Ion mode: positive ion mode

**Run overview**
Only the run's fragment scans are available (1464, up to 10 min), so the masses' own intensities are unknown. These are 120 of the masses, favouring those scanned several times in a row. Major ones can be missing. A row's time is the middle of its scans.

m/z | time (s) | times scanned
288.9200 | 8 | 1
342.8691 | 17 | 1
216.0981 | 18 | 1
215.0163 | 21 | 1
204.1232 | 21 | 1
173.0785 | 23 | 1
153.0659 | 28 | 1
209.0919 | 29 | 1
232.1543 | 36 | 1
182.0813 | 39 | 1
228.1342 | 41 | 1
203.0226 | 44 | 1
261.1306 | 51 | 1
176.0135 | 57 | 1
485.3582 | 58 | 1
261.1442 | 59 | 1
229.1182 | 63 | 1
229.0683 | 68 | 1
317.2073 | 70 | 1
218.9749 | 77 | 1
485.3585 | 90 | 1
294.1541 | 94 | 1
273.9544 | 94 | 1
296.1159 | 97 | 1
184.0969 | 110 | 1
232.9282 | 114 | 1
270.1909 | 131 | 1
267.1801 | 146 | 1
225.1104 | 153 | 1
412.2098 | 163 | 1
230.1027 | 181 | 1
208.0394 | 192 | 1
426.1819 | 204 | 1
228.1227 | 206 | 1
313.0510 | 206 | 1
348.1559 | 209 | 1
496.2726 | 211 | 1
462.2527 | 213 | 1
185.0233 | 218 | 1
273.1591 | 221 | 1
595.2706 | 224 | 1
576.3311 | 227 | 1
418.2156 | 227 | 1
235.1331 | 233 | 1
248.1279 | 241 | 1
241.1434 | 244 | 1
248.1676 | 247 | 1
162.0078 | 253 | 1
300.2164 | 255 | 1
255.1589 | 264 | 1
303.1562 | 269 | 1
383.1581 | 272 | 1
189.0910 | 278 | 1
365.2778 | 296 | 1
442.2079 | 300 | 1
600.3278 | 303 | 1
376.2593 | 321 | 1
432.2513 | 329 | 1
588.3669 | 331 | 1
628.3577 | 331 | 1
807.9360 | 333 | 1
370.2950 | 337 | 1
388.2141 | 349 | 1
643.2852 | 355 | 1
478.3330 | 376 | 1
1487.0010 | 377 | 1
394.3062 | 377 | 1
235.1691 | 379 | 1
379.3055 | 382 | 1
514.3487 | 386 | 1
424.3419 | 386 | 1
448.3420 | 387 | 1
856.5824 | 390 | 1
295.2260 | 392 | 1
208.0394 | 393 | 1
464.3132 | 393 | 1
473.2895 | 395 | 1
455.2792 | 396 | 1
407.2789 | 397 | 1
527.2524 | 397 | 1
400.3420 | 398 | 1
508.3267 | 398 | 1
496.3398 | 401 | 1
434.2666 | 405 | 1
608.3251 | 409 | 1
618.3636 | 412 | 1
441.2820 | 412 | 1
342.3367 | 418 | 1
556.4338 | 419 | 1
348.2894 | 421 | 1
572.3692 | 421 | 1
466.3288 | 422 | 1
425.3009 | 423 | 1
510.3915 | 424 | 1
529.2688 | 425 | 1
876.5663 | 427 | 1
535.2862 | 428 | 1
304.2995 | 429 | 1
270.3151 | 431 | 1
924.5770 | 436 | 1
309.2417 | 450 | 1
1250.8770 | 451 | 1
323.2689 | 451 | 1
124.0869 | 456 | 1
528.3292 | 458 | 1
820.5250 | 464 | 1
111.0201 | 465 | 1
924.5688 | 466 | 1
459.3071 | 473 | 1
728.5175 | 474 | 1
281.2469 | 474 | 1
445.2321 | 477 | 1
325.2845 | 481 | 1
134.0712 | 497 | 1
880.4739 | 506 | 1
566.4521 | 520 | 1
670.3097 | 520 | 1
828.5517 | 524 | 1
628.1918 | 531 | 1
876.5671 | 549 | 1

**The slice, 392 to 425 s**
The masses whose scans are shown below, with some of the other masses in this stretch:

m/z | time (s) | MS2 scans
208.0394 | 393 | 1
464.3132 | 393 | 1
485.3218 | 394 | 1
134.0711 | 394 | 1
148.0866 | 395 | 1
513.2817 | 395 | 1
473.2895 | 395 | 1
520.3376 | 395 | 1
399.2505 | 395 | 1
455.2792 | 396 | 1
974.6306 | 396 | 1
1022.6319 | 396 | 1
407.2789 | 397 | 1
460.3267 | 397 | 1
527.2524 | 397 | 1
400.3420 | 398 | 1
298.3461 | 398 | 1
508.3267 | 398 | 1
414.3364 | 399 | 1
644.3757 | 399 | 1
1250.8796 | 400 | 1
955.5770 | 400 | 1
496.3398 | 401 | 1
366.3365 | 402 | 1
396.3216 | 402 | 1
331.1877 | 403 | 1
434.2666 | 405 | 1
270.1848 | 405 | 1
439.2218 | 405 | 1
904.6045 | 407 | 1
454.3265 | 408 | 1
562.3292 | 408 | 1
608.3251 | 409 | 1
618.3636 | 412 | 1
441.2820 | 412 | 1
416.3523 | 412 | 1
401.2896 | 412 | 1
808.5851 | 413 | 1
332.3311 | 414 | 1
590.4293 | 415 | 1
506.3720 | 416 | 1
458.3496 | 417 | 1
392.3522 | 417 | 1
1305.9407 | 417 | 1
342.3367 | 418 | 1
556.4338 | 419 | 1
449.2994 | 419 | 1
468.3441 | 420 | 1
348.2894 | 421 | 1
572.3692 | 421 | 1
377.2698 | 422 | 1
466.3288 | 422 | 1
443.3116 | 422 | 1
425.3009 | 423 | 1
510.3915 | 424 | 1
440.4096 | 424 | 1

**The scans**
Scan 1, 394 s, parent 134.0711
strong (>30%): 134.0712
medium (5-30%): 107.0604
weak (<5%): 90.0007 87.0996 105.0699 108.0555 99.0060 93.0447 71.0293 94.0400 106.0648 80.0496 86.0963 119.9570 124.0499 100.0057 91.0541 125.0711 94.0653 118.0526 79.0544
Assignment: Likely formula C7H7N3 ([M+H]+, ion C7H8N3+).

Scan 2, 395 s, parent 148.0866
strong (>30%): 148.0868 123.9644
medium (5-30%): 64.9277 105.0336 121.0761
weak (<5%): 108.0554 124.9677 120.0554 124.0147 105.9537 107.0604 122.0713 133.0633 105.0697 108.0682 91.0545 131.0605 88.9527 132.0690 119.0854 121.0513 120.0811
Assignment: Ion formula probably C8H10N3+.

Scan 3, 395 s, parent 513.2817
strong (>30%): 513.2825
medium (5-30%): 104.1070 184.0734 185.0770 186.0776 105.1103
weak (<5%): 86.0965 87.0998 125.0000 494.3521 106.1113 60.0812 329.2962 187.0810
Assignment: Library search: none. Formula: undetermined. Small ions: 104.1070 C5H14NO+, 86.0965 C5H12N+, 60.0812 C3H10N+.

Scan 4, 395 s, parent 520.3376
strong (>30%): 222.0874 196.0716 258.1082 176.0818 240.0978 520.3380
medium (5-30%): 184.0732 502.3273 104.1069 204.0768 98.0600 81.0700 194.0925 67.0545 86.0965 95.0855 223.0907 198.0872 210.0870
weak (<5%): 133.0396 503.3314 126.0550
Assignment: Ion formula probably C26H51NO7P+. This scan alone may not settle the call.

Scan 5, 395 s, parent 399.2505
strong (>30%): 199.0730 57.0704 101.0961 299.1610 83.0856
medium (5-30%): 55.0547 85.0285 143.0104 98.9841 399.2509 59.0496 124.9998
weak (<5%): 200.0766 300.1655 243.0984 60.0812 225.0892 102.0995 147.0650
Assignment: [M+H]+ of C18H39O7P, probably Tri(butoxyethyl)phosphate, CCCCOCCOP(=O)(OCCOCCCC)OCCOCCCC. Class: Organic phosphoric acids and derivatives.
Possible structures for C18H39O7P [M+H]+ (probability):
  0.86 Tri(butoxyethyl)phosphate, CCCCOCCOP(=O)(OCCOCCCC)OCCOCCCC
  0.14 something else
Annotated peaks:
  399.2509 = precursor
  299.1610 = C12H28O6P+ (*OP(=O)(OCCOCCCC)OCCOCCCC)
  199.0730 = C6H16O5P+
  143.0104 = C2H8O5P+
  124.9998 = C2H6O4P+
  101.0961 = C6H13O+ (*CCOCCCC)
  98.9841 = H4O4P+
  85.0285 = C4H5O2+
  83.0856 = C6H11+
  59.0496 = C3H7O+
  57.0704 = C4H9+ (*CCCC)
  55.0547 = C4H7+

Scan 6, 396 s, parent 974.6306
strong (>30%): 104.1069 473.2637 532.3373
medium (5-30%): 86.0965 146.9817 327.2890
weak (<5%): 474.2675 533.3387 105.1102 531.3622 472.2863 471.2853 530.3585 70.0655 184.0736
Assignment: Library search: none. Formula: undetermined. Small ions: 104.1069 C5H14NO+, 86.0965 C5H12N+.

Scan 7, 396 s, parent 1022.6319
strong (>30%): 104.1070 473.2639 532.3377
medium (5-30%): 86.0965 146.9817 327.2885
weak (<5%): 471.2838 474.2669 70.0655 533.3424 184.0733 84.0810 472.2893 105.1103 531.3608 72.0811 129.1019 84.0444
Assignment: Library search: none. Formula: undetermined. Small ions: 104.1070 C5H14NO+, 86.0965 C5H12N+.

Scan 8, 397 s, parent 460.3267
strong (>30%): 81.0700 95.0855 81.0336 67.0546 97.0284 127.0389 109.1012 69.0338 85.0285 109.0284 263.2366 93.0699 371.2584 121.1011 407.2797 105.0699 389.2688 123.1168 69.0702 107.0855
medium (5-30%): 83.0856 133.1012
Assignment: A weak lead: FA 18:2 ester of glucose, C24H42O7, [M+NH4]+.
Annotated peaks:
  407.2797 = C24H39O5+
  389.2688 = C24H37O4+
  371.2584 = C24H35O3+
  263.2366 = C18H31O+
  133.1012 = C10H13+
  127.0389 = C6H7O3+
  123.1168 = C9H15+
  121.1011 = C9H13+
  109.1012 = C8H13+
  109.0284 = C6H5O2+
  107.0855 = C8H11+
  105.0699 = C8H9+
  97.0284 = C5H5O2+
  95.0855 = C7H11+
  93.0699 = C7H9+
  85.0285 = C4H5O2+
  83.0856 = C6H11+
  81.0700 = C6H9+
  81.0336 = C5H5O+
  69.0702 = C5H9+
  69.0338 = C4H5O+
  67.0546 = C5H7+

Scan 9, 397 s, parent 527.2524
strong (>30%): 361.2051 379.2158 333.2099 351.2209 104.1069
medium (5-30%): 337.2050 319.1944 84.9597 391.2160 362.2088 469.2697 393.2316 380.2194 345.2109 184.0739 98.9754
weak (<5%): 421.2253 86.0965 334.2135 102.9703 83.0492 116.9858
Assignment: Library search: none. Formula: undetermined. Mass differences fit C6H8O6 to 351.2209. Small ions: 104.1069 C5H14NO+.

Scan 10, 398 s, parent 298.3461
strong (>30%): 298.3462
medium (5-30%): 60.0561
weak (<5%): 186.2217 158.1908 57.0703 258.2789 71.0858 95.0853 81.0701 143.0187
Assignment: Ion formula probably C20H44N+. This scan alone may not settle the call.

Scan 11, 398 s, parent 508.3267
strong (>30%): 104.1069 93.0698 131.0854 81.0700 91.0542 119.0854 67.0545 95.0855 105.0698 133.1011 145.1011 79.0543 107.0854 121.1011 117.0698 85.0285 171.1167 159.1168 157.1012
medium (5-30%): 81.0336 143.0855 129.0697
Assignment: Ion formula probably C28H46NO7+.
Annotated peaks:
  171.1167 = C13H15+
  159.1168 = C12H15+
  157.1012 = C12H13+
  145.1011 = C11H13+
  143.0855 = C11H11+
  133.1011 = C10H13+
  131.0854 = C10H11+
  129.0697 = C10H9+
  121.1011 = C9H13+
  119.0854 = C9H11+
  117.0698 = C9H9+
  107.0854 = C8H11+
  105.0698 = C8H9+
  104.1069 = C5H14NO+
  95.0855 = C7H11+
  93.0698 = C7H9+
  91.0542 = C7H7+
  85.0285 = C4H5O2+
  81.0700 = C6H9+
  81.0336 = C5H5O+
  79.0543 = C6H7+
  67.0545 = C5H7+

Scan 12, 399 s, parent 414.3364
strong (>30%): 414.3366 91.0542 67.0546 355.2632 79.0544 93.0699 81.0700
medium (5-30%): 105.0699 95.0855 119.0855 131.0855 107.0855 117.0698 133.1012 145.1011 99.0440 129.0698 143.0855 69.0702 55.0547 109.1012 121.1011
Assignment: Probably FA 22:6 ester of choline, C27H44NO2, as [M]+.
Annotated peaks:
  414.3366 = precursor
  355.2632 = C24H35O2+
  145.1011 = C11H13+
  143.0855 = C11H11+
  133.1012 = C10H13+
  131.0855 = C10H11+
  129.0698 = C10H9+
  121.1011 = C9H13+
  119.0855 = C9H11+
  117.0698 = C9H9+
  109.1012 = C8H13+
  107.0855 = C8H11+
  105.0699 = C8H9+
  99.0440 = C5H7O2+
  95.0855 = C7H11+
  93.0699 = C7H9+
  91.0542 = C7H7+
  81.0700 = C6H9+
  79.0544 = C6H7+
  69.0702 = C5H9+
  67.0546 = C5H7+
  55.0547 = C4H7+

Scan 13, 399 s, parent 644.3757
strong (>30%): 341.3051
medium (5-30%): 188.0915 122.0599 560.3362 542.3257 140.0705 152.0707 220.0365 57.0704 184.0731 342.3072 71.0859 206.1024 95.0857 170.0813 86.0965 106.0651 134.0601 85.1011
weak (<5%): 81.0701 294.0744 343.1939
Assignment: Likely formula C29H58NO12P ([M+H]+, ion C29H59NO12P+).
Possible structures for C29H58NO12P [M+H]+ (probability):
  0.30 CCCCCCCCCCCCCCCCCC(=O)OCC(O)COP(=O)(O)OCCNCC1(O)OCC(O)C(O)C1O
  0.19 CCCCCCCCCCCCCCCCCC(=O)OC(CO)COP(=O)(O)OCCNCC1(O)OCC(O)C(O)C1O
  0.51 something else
Annotated peaks:
  560.3362 = C28H51NO8P+
  542.3257 = C28H49NO7P+
  341.3051 = C21H41O3+
  220.0365 = C7H11NO5P+
  206.1024 = C8H16NO5+
  188.0915 = C8H14NO4+
  184.0731 = C5H15NO4P+
  170.0813 = C8H12NO3+
  152.0707 = C8H10NO2+
  140.0705 = C7H10NO2+
  134.0601 = C8H8NO+
  122.0599 = C7H8NO+
  106.0651 = C7H8N+
  95.0857 = C7H11+
  86.0965 = C5H12N+
  85.1011 = C6H13+
  71.0859 = C5H11+
  57.0704 = C4H9+

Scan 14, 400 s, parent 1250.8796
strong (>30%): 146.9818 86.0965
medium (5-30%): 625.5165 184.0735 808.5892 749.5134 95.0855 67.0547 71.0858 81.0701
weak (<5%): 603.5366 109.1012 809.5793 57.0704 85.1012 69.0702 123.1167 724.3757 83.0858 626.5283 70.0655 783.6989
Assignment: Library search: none. Formula: undetermined. Small ions: 95.0855 C7H11+, 86.0965 C5H12N+, 81.0701 C6H9+, 71.0858 C5H11+, 67.0547 C5H7+.

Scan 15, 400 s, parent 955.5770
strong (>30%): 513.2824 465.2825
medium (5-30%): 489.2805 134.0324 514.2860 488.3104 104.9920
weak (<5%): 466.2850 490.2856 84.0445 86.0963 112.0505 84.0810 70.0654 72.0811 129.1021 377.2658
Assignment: Ion formula probably C52H84NaO14+. Another ion of the same compound would help confirm this.
Annotated peaks:
  513.2824 = C28H42NaO7+
  465.2825 = C24H42NaO7+

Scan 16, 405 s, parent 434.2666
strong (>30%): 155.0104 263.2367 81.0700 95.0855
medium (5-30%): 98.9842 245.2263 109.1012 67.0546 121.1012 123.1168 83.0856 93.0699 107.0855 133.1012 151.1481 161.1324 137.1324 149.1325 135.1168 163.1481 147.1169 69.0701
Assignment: Ion formula probably C21H41NO6P+.
Possible structures for C21H37O6P [M+NH4]+ (probability):
  0.44 CPA(18:2(9Z,12Z)/0:0), CCCCCC=CCC=CCCCCCCCC(=O)OCC1COP(=O)(O)O1
  0.56 something else
Annotated peaks:
  263.2367 = C18H31O+
  245.2263 = C18H29+
  163.1481 = C12H19+
  161.1324 = C12H17+
  155.0104 = C3H8O5P+
  151.1481 = C11H19+
  149.1325 = C11H17+
  147.1169 = C11H15+
  137.1324 = C10H17+
  135.1168 = C10H15+
  133.1012 = C10H13+
  123.1168 = C9H15+
  121.1012 = C9H13+
  109.1012 = C8H13+
  107.0855 = C8H11+
  98.9842 = H4O4P+
  95.0855 = C7H11+
  93.0699 = C7H9+
  83.0856 = C6H11+
  81.0700 = C6H9+
  69.0701 = C5H9+
  67.0546 = C5H7+

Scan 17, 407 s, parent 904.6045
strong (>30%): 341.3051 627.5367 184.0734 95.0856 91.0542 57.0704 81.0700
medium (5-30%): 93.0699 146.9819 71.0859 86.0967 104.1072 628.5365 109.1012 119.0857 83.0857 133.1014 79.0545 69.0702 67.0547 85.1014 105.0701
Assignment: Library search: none. Formula: undetermined. Small ions: 133.1014 C10H13+, 119.0857 C9H11+, 109.1012 C8H13+, 105.0701 C8H9+, 104.1072 C5H14NO+, 95.0856 C7H11+, 93.0699 C7H9+, 91.0542 C7H7+, 86.0967 C5H12N+, 85.1014 C6H13+, 83.0857 C6H11+, 81.0700 C6H9+, 79.0545 C6H7+, 71.0859 C5H11+, 69.0702 C5H9+, 67.0547 C5H7+, 57.0704 C4H9+.

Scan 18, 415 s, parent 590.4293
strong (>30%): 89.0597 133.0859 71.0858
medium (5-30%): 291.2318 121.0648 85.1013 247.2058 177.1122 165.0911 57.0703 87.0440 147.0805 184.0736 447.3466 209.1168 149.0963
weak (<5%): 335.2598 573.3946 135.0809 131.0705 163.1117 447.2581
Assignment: [M+NH4]+ of C31H56O9; a weak lead is CCCCCCCCCc1ccc(OCCOCCOCCOCCOCCOCCOCCOCCO)cc1 or something close to it. Class: Phenol ethers.
Possible structures for C31H56O9 [M+NH4]+ (probability):
  0.36 CCCCCCCCCc1ccc(OCCOCCOCCOCCOCCOCCOCCOCCO)cc1
  0.07 CCCCCCC(C)(C)c1ccc(OCCOCCOCCOCCOCCOCCOCCOCCO)cc1
  0.03 CCC(C)CCC(CC)c1ccc(OCCOCCOCCOCCOCCOCCOCCOCCO)cc1
  0.54 something else
Annotated peaks:
  447.3466 = C28H47O4+
  291.2318 = C19H31O2+
  247.2058 = C17H27O+
  209.1168 = C12H17O3+
  165.0911 = C10H13O2+
  149.0963 = C10H13O+
  147.0805 = C10H11O+
  121.0648 = C8H9O+
  87.0440 = C4H7O2+
  85.1013 = C6H13+
  71.0858 = C5H11+
  57.0703 = C4H9+

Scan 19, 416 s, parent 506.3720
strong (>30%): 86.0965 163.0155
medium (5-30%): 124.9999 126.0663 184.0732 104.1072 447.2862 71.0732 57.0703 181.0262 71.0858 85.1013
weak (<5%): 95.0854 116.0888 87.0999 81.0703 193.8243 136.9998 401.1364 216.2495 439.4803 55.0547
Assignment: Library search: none. Formula: undetermined. Small ions: 126.0663 C5H8N3O+, 104.1072 C5H14NO+, 86.0965 C5H12N+, 85.1013 C6H13+, 71.0858 C5H11+, 57.0703 C4H9+.

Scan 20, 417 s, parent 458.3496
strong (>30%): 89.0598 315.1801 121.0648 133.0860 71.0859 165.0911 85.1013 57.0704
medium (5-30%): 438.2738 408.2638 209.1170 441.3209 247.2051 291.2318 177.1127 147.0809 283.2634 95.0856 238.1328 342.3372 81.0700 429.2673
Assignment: Likely formula C25H44O6 ([M+NH4]+, ion C25H48NO6+). Class: Benzene and substituted derivatives.
Possible structures for C25H44O6 [M+NH4]+ (probability):
  0.28 CCCCCCC(C)(C)c1ccc(OCCOCCOCCOCCOCCO)cc1
  0.14 CCCCCCCCCc1ccc(OCCOCCOCCOCCOCCO)cc1
  0.58 something else
Annotated peaks:
  441.3209 = C25H45O6+
  342.3372 = C21H44NO2+
  315.1801 = C16H27O6+
  283.2634 = C18H35O2+
  247.2051 = C17H27O+
  209.1170 = C12H17O3+
  165.0911 = C10H13O2+
  147.0809 = C10H11O+
  121.0648 = C8H9O+
  95.0856 = C7H11+
  85.1013 = C6H13+
  81.0700 = C6H9+
  71.0859 = C5H11+
  57.0704 = C4H9+

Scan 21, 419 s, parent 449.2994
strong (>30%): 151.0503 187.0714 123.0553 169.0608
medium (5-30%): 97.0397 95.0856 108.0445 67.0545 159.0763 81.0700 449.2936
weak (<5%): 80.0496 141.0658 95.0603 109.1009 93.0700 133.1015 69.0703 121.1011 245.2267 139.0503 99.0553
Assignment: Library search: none. Formula candidates: C25H41N2O5+, score 0.15. Small ions: 169.0608 C7H9N2O3+, 159.0763 C6H11N2O3+, 123.0553 C6H7N2O+, 108.0445 C6H6NO+, 97.0397 C4H5N2O+, 95.0856 C7H11+, 81.0700 C6H9+, 67.0545 C5H7+.

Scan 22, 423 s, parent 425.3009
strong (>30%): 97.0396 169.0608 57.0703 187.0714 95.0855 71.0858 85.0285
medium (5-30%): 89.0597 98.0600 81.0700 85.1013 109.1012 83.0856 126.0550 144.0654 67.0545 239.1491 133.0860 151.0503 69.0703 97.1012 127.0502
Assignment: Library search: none. Formula: undetermined. Small ions: 169.0608 C7H9N2O3+, 144.0654 C6H10NO3+, 133.0860 C6H13O3+, 127.0502 C5H7N2O2+, 126.0550 C6H8NO2+, 109.1012 C8H13+, 98.0600 C5H8NO+, 97.1012 C7H13+, 97.0396 C4H5N2O+, 95.0855 C7H11+, 89.0597 C4H9O2+, 85.1013 C6H13+, 85.0285 C4H5O2+, 83.0856 C6H11+, 81.0700 C6H9+, 71.0858 C5H11+, 69.0703 C5H9+, 67.0545 C5H7+, 57.0703 C4H9+.

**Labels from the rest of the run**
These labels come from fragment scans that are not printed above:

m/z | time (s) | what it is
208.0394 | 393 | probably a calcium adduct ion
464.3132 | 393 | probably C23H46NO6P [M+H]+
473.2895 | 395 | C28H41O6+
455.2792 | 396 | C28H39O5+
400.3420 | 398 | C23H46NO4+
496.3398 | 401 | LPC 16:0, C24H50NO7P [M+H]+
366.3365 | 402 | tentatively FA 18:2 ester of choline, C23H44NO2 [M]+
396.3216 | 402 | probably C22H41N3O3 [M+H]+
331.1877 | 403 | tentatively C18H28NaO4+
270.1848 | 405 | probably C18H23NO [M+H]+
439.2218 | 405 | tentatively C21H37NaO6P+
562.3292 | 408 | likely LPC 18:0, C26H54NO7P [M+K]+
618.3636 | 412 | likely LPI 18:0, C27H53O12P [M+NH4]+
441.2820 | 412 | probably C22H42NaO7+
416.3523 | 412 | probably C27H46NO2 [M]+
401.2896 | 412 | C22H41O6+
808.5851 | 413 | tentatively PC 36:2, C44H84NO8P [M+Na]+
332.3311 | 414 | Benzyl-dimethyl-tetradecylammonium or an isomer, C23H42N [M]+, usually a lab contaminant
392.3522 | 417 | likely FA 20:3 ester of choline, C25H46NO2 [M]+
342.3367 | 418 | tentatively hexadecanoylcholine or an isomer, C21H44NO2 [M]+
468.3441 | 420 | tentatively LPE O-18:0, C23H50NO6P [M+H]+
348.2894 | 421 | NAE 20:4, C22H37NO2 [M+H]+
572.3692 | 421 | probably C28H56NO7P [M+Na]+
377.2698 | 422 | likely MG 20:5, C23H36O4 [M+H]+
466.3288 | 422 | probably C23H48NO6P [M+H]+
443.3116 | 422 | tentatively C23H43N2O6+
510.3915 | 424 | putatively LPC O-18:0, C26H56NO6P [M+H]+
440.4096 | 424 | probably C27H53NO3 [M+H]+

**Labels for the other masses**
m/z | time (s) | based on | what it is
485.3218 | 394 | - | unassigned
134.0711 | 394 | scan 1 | probably C7H7N3 [M+H]+
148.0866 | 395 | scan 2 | tentatively C8H10N3+
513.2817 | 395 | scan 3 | unassigned
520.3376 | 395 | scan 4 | tentatively C26H51NO7P+
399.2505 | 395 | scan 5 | likely Tri(butoxyethyl)phosphate, C18H39O7P [M+H]+, usually a lab contaminant
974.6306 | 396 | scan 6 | unassigned
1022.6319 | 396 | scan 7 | unassigned
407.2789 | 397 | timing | probably [M+H-2H2O]+ of the molecule that gives 460.3267 (tentatively FA 18:2 ester of glucose)
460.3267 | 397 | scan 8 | tentatively FA 18:2 ester of glucose, C24H42O7 [M+NH4]+
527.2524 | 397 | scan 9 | unassigned
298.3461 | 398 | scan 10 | tentatively C20H44N+
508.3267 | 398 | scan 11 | tentatively C28H46NO7+
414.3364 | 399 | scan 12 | likely FA 22:6 ester of choline, C27H44NO2 [M]+
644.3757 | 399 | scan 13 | probably C29H58NO12P [M+H]+
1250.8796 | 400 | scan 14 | unassigned
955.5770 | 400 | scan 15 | tentatively C52H84NaO14+
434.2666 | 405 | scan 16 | tentatively C21H41NO6P+
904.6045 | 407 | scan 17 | unassigned
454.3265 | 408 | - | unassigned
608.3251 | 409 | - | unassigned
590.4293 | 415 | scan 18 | tentatively CCCCCCCCCc1ccc(OCCOCCOCCOCCOCCOCCOCCOCCO)cc1 or an isomer, C31H56O9 [M+NH4]+, usually a lab contaminant
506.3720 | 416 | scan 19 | unassigned
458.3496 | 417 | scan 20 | probably C25H44O6 [M+NH4]+
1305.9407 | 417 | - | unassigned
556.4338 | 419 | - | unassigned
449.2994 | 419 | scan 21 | unassigned
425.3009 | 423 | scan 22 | unassigned

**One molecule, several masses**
- At 397 s, 2 masses probably come from one molecule, tentatively FA 18:2 ester of glucose (C24H42O7): 460.3267 [M+NH4]+ and 407.2789 [M+H-2H2O]+.